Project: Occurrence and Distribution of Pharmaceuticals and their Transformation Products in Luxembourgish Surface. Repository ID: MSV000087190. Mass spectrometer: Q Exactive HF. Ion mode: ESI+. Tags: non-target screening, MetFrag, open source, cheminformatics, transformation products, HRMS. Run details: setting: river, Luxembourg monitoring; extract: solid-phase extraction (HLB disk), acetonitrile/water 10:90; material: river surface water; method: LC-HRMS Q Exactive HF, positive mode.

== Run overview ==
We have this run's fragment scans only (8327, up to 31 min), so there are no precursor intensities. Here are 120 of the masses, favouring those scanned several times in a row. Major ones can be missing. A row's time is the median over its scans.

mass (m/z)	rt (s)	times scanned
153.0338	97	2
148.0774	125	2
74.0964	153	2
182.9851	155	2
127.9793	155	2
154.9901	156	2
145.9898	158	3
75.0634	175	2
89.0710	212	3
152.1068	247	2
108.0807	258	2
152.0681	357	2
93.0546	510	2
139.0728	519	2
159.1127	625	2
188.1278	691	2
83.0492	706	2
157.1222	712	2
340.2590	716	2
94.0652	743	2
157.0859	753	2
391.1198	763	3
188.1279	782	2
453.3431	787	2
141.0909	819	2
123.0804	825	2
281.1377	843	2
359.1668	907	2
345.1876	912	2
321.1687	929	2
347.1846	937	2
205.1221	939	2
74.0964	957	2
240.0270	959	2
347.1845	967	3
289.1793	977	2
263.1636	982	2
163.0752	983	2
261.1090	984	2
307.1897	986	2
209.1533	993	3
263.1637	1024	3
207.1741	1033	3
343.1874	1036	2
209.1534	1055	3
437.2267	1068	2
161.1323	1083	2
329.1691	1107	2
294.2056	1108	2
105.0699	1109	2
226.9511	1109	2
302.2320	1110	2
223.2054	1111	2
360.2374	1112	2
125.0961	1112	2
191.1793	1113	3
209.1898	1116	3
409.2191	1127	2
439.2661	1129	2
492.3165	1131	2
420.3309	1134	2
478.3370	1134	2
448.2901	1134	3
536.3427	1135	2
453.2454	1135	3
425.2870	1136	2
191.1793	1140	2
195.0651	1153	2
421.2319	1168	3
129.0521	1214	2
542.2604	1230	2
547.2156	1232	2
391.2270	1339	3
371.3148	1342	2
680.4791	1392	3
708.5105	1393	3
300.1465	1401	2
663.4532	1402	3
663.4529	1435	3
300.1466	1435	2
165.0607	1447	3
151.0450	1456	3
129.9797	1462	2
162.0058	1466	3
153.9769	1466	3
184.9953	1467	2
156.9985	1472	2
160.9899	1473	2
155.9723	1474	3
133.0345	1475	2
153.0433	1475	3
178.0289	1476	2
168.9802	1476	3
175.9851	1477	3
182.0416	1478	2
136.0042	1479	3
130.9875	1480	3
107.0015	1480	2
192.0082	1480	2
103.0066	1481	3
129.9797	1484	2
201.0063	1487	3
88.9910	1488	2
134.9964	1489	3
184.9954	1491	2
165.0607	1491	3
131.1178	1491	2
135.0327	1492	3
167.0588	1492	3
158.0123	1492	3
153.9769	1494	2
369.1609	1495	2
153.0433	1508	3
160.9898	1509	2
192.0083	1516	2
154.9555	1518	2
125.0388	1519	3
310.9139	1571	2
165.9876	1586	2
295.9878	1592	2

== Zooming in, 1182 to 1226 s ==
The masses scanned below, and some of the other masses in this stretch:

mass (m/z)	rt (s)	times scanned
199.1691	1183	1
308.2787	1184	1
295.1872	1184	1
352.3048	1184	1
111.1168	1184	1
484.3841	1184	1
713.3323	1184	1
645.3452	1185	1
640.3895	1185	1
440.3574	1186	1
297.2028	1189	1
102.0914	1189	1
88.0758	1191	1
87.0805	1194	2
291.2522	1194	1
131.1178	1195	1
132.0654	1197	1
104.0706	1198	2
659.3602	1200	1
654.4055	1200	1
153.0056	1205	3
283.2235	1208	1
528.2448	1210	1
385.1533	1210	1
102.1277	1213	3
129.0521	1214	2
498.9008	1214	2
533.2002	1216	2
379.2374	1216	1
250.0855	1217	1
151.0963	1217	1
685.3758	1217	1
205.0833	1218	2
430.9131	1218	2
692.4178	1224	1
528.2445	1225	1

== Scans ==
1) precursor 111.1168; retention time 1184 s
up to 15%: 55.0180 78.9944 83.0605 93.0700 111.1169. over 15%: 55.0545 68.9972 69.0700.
Composition C8H15+; not identified further.
Peak assignments:
  m/z 55.0545 C4H7+ loss of C4H8
  m/z 69.0700 C5H9+ loss of C3H6
  m/z 111.1169 C8H15+ (precursor)
Candidates for C8H16O [M+H-H2O]+, with the chance of each:
  0.25 Octanal, CCCCCCCC=O
  0.07 2-Octanone, CCCCCCC(C)=O
  0.04 1-Octen-3-ol, C=CC(O)CCCCC
  0.64 other

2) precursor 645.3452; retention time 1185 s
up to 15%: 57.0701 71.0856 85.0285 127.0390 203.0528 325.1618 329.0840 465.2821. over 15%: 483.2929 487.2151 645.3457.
C30H54NaO13+; most likely C30H54O13 as [M+Na]+. No structure assigned. Class: Saccharolipids.
Peak assignments:
  m/z 57.0701 C4H9+
  m/z 71.0856 C5H11+
  m/z 85.0285 C4H5O2+
  m/z 127.0390 C6H7O3+
  m/z 203.0528 C6H12NaO6+
  m/z 325.1618 C15H26NaO6+
  m/z 329.0840 C12H18NaO9+
  m/z 465.2821 C24H42NaO7+
  m/z 483.2929 C24H44NaO8+
  m/z 487.2151 C21H36NaO11+
  m/z 645.3457 C30H54NaO13+ (precursor)

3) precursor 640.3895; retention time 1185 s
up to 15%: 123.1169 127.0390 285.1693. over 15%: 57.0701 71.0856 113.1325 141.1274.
Comes out with scan 2, and together they fit one molecule, C30H54O13, as [M+Na]+ there and [M+NH4]+ here. The ion is then C30H58NO13+.
Peak assignments:
  m/z 57.0701 C4H9+
  m/z 71.0856 C5H11+
  m/z 113.1325 C8H17+
  m/z 123.1169 C9H15+
  m/z 127.0390 C6H7O3+
  m/z 141.1274 C9H17O+
  m/z 285.1693 C15H25O5+

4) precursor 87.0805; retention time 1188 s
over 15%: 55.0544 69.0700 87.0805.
C5H11O+; most likely C5H10O as [M+H]+. No structure assigned.
Peak assignments:
  m/z 55.0544 C4H7+ loss of CH4O
  m/z 69.0700 C5H9+ loss of H2O
  m/z 87.0805 C5H11O+ (precursor)
Candidates for C5H10O [M+H]+, with the chance of each:
  0.06 Pentanal, CCCCC=O
  0.05 2-Pentanone, CCCC(C)=O
  0.05 Isovaleraldehyde, CC(C)CC=O
  0.84 other

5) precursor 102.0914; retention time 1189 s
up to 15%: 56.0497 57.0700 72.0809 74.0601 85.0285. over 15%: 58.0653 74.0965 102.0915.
Composition C5H12NO+; not identified further.
Peak assignments:
  m/z 56.0497 C3H6N+ loss of C2H6O
  m/z 57.0700 C4H9+ loss of CH3NO
  m/z 58.0653 C3H8N+ loss of C2H4O
  m/z 72.0809 C4H10N+ loss of CH2O
  m/z 74.0601 C3H8NO+ loss of C2H4
  m/z 74.0965 C4H12N+ loss of CO
  m/z 102.0915 C5H12NO+ (precursor)

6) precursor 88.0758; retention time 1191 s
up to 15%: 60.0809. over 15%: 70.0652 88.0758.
C4H10NO+; most likely C4H9NO as [M+H]+. No structure assigned.
Peak assignments:
  m/z 60.0809 C3H10N+ loss of CO
  m/z 70.0652 C4H8N+ loss of H2O
  m/z 88.0758 C4H10NO+ (precursor)
Candidates for C4H9NO [M+H]+, with the chance of each:
  0.32 Morpholine, C1COCCN1
  0.09 2-(1-Aziridinyl)ethanol, OCCN1CC1
  0.04 Dimethylacetamide, CC(=O)N(C)C
  0.55 other

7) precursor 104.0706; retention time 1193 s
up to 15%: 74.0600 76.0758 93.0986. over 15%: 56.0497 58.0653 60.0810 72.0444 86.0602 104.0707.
Composition C4H10NO2+; not identified further.
Peak assignments:
  m/z 56.0497 C3H6N+ loss of CH4O2
  m/z 58.0653 C3H8N+ loss of CH2O2
  m/z 60.0810 C3H10N+ loss of CO2
  m/z 72.0444 C3H6NO+ loss of CH4O
  m/z 74.0600 C3H8NO+ loss of CH2O
  m/z 76.0758 C3H10NO+ loss of CO
  m/z 86.0602 C4H8NO+ loss of H2O
  m/z 104.0707 C4H10NO2+ (precursor)

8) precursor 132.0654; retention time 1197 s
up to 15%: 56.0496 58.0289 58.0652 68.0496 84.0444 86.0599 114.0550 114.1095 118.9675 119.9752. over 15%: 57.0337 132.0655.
Composition C5H10NO3+; not identified further.
Peak assignments:
  m/z 56.0496 C3H6N+ loss of C2H4O3
  m/z 57.0337 C3H5O+ loss of C2H5NO2
  m/z 58.0289 C2H4NO+ loss of C3H6O2
  m/z 58.0652 C3H8N+ loss of C2H2O3
  m/z 68.0496 C4H6N+ loss of CH2O2 + H2O
  m/z 84.0444 C4H6NO+ loss of CH4O2
  m/z 86.0599 C4H8NO+ loss of CH2O2
  m/z 114.0550 C5H8NO2+ loss of H2O
  m/z 132.0655 C5H10NO3+ (precursor)
Candidates for C5H9NO3 [M+H]+, with the chance of each:
  0.12 [2-(hydroxymethyl)-4,5-dihydro-1,3-oxazol-4-yl]methanol, OCC1=NC(CO)CO1
  0.10 2-(hydroxymethyl)-3,4-dihydro-2H-pyrrole-3,4-diol, OCC1N=CC(O)C1O
  0.05 [4-(hydroxymethyl)-5H-1,3-oxazol-4-yl]methanol, OCC1(CO)COC=N1
  0.73 other

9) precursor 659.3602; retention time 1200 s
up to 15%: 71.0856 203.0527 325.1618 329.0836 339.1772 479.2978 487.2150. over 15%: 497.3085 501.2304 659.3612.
C31H56NaO13+; most likely C31H56O13 as [M+Na]+. No structure assigned.
Peak assignments:
  m/z 71.0856 C5H11+
  m/z 203.0527 C6H12NaO6+
  m/z 325.1618 C15H26NaO6+
  m/z 329.0836 C12H18NaO9+
  m/z 339.1772 C16H28NaO6+
  m/z 479.2978 C25H44NaO7+
  m/z 487.2150 C21H36NaO11+
  m/z 497.3085 C25H46NaO8+
  m/z 501.2304 C22H38NaO11+
  m/z 659.3612 C31H56NaO13+ (precursor)

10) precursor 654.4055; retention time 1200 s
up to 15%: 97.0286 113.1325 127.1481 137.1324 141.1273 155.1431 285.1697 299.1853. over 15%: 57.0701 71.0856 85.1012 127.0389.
Appears at about the same time as scan 9, and together they fit one molecule, C31H56O13, as [M+Na]+ there and [M+NH4]+ here. That would make the ion C31H60NO13+.
Peak assignments:
  m/z 57.0701 C4H9+
  m/z 71.0856 C5H11+
  m/z 85.1012 C6H13+
  m/z 97.0286 C5H5O2+
  m/z 113.1325 C8H17+
  m/z 127.0389 C6H7O3+
  m/z 127.1481 C9H19+
  m/z 137.1324 C10H17+
  m/z 141.1273 C9H17O+
  m/z 155.1431 C10H19O+
  m/z 285.1697 C15H25O5+
  m/z 299.1853 C16H27O5+

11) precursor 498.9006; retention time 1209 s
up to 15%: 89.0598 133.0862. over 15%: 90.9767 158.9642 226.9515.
Likely salt cluster ion.

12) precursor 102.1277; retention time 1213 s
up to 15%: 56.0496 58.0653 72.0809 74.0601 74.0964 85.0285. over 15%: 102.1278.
[M+H]+ of C6H15N, probably Triethylamine, CCN(CC)CC. Class: Organonitrogen compounds.
Peak assignments:
  m/z 58.0653 C3H8N+ loss of C3H8
  m/z 72.0809 C4H10N+ loss of C2H6
  m/z 74.0964 C4H12N+ loss of C2H4
  m/z 102.1278 C6H16N+ (precursor)
Candidates for C6H15N [M+H]+, with the chance of each:
  0.76 Triethylamine, CCN(CC)CC
  0.24 other

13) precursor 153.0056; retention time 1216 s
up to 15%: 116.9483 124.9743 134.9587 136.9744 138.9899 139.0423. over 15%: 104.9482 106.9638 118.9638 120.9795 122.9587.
Likely inorganic or metal-containing ion.

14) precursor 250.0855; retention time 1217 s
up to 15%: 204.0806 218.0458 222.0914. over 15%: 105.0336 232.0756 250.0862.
C16H12NO2+; most likely C16H11NO2 as [M+H]+. No structure assigned.
Peak assignments:
  m/z 105.0336 C7H5O+
  m/z 204.0806 C15H10N+ loss of CH2O2
  m/z 222.0914 C15H12NO+ loss of CO
  m/z 232.0756 C16H10NO+ loss of H2O
  m/z 250.0862 C16H12NO2+ (precursor)

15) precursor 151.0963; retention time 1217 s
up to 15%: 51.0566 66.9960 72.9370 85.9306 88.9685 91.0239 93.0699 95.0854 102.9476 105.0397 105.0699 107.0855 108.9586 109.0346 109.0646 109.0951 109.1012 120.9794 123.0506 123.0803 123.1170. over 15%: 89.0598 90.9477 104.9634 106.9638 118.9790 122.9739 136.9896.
C6H15O4+; most likely C6H14O4 as [M+H]+. No structure assigned. Some main peaks are unassigned, so the spectrum may be mixed.

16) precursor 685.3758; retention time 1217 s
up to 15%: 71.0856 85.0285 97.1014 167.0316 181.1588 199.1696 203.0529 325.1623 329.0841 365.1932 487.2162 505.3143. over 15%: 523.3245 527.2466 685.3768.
C33H58NaO13+; most likely C33H58O13 as [M+Na]+. No structure assigned.
Peak assignments:
  m/z 71.0856 C5H11+
  m/z 85.0285 C4H5O2+
  m/z 97.1014 C7H13+
  m/z 167.0316 C6H8NaO4+
  m/z 181.1588 C12H21O+
  m/z 199.1696 C12H23O2+
  m/z 203.0529 C6H12NaO6+
  m/z 325.1623 C15H26NaO6+
  m/z 329.0841 C12H18NaO9+
  m/z 365.1932 C18H30NaO6+
  m/z 505.3143 C27H46NaO7+
  m/z 523.3245 C27H48NaO8+
  m/z 527.2466 C24H40NaO11+
  m/z 685.3768 C33H58NaO13+ (precursor)

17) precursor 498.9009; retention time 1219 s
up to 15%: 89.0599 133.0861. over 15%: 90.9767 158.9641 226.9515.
Likely salt cluster ion.

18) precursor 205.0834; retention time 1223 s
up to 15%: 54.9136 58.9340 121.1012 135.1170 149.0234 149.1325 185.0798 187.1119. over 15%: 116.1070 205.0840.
Small ions: 121.1012 C9H13+, 116.1070 C6H14NO+.

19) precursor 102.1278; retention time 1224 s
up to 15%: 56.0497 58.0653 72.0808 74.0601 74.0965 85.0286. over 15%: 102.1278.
[M+H]+ of C6H15N, probably Triethylamine, CCN(CC)CC.
Peak assignments:
  m/z 58.0653 C3H8N+ loss of C3H8
  m/z 72.0808 C4H10N+ loss of C2H6
  m/z 74.0965 C4H12N+ loss of C2H4
  m/z 102.1278 C6H16N+ (precursor)
Candidates for C6H15N [M+H]+, with the chance of each:
  0.76 Triethylamine, CCN(CC)CC
  0.24 other

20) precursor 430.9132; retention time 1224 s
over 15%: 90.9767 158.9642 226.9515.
Likely salt cluster ion.

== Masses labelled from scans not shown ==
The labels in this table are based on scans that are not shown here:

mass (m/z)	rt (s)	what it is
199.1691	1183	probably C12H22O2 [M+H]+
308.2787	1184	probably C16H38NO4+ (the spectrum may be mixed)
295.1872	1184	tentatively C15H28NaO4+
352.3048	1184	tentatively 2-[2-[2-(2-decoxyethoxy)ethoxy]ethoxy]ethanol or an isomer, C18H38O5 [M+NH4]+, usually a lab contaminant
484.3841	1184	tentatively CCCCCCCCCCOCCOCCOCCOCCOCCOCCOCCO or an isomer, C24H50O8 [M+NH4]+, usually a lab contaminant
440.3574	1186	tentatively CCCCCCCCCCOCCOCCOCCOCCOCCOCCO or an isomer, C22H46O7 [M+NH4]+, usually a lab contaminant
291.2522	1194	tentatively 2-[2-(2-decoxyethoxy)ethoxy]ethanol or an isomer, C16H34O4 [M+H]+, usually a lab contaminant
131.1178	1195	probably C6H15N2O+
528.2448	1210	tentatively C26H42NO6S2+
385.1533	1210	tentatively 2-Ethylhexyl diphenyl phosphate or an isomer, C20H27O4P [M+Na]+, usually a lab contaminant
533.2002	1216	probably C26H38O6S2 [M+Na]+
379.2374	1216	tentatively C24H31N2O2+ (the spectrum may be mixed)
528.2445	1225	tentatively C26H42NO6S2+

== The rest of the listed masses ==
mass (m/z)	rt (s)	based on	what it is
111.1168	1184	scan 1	C8H15+
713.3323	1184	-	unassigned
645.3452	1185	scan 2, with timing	probably [M+Na]+ of the molecule that gives 640.3895 (C30H54O13)
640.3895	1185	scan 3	probably C30H54O13 [M+NH4]+
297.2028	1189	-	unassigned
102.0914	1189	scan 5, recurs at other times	C5H12NO+ (perhaps background, or a peak's tail)
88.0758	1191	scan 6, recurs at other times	probably C4H9NO [M+H]+ (perhaps background, or a peak's tail)
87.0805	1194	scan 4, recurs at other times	probably C5H10O [M+H]+ (perhaps background, or a peak's tail)
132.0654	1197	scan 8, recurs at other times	C5H10NO3+ (perhaps background, or a peak's tail)
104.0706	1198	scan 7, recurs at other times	C4H10NO2+ (perhaps background, or a peak's tail)
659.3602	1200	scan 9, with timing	probably [M+Na]+ of the molecule that gives 654.4055 (C31H56O13)
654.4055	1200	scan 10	probably C31H56O13 [M+NH4]+
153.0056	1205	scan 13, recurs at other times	probably an inorganic or metal-containing ion (perhaps background, or a peak's tail)
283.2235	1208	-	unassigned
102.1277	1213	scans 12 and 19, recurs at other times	likely Triethylamine, C6H15N [M+H]+, usually a lab contaminant (perhaps background, or a peak's tail)
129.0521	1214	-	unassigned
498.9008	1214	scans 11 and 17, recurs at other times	probably a salt cluster ion (perhaps background, or a peak's tail)
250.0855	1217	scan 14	probably C16H11NO2 [M+H]+
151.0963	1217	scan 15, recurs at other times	probably C6H14O4 [M+H]+ (the spectrum may be mixed) (perhaps background, or a peak's tail)
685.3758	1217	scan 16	probably C33H58O13 [M+Na]+
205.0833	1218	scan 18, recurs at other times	unassigned (perhaps background, or a peak's tail)
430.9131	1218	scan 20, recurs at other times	probably a salt cluster ion (perhaps background, or a peak's tail)
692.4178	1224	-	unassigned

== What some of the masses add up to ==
- At 1185 s, 2 masses probably come from one molecule, C30H54O13: 640.3895 [M+NH4]+ and 645.3452 [M+Na]+.
- At 1200 s, 2 masses probably come from one molecule, C31H56O13: 654.4055 [M+NH4]+ and 659.3602 [M+Na]+.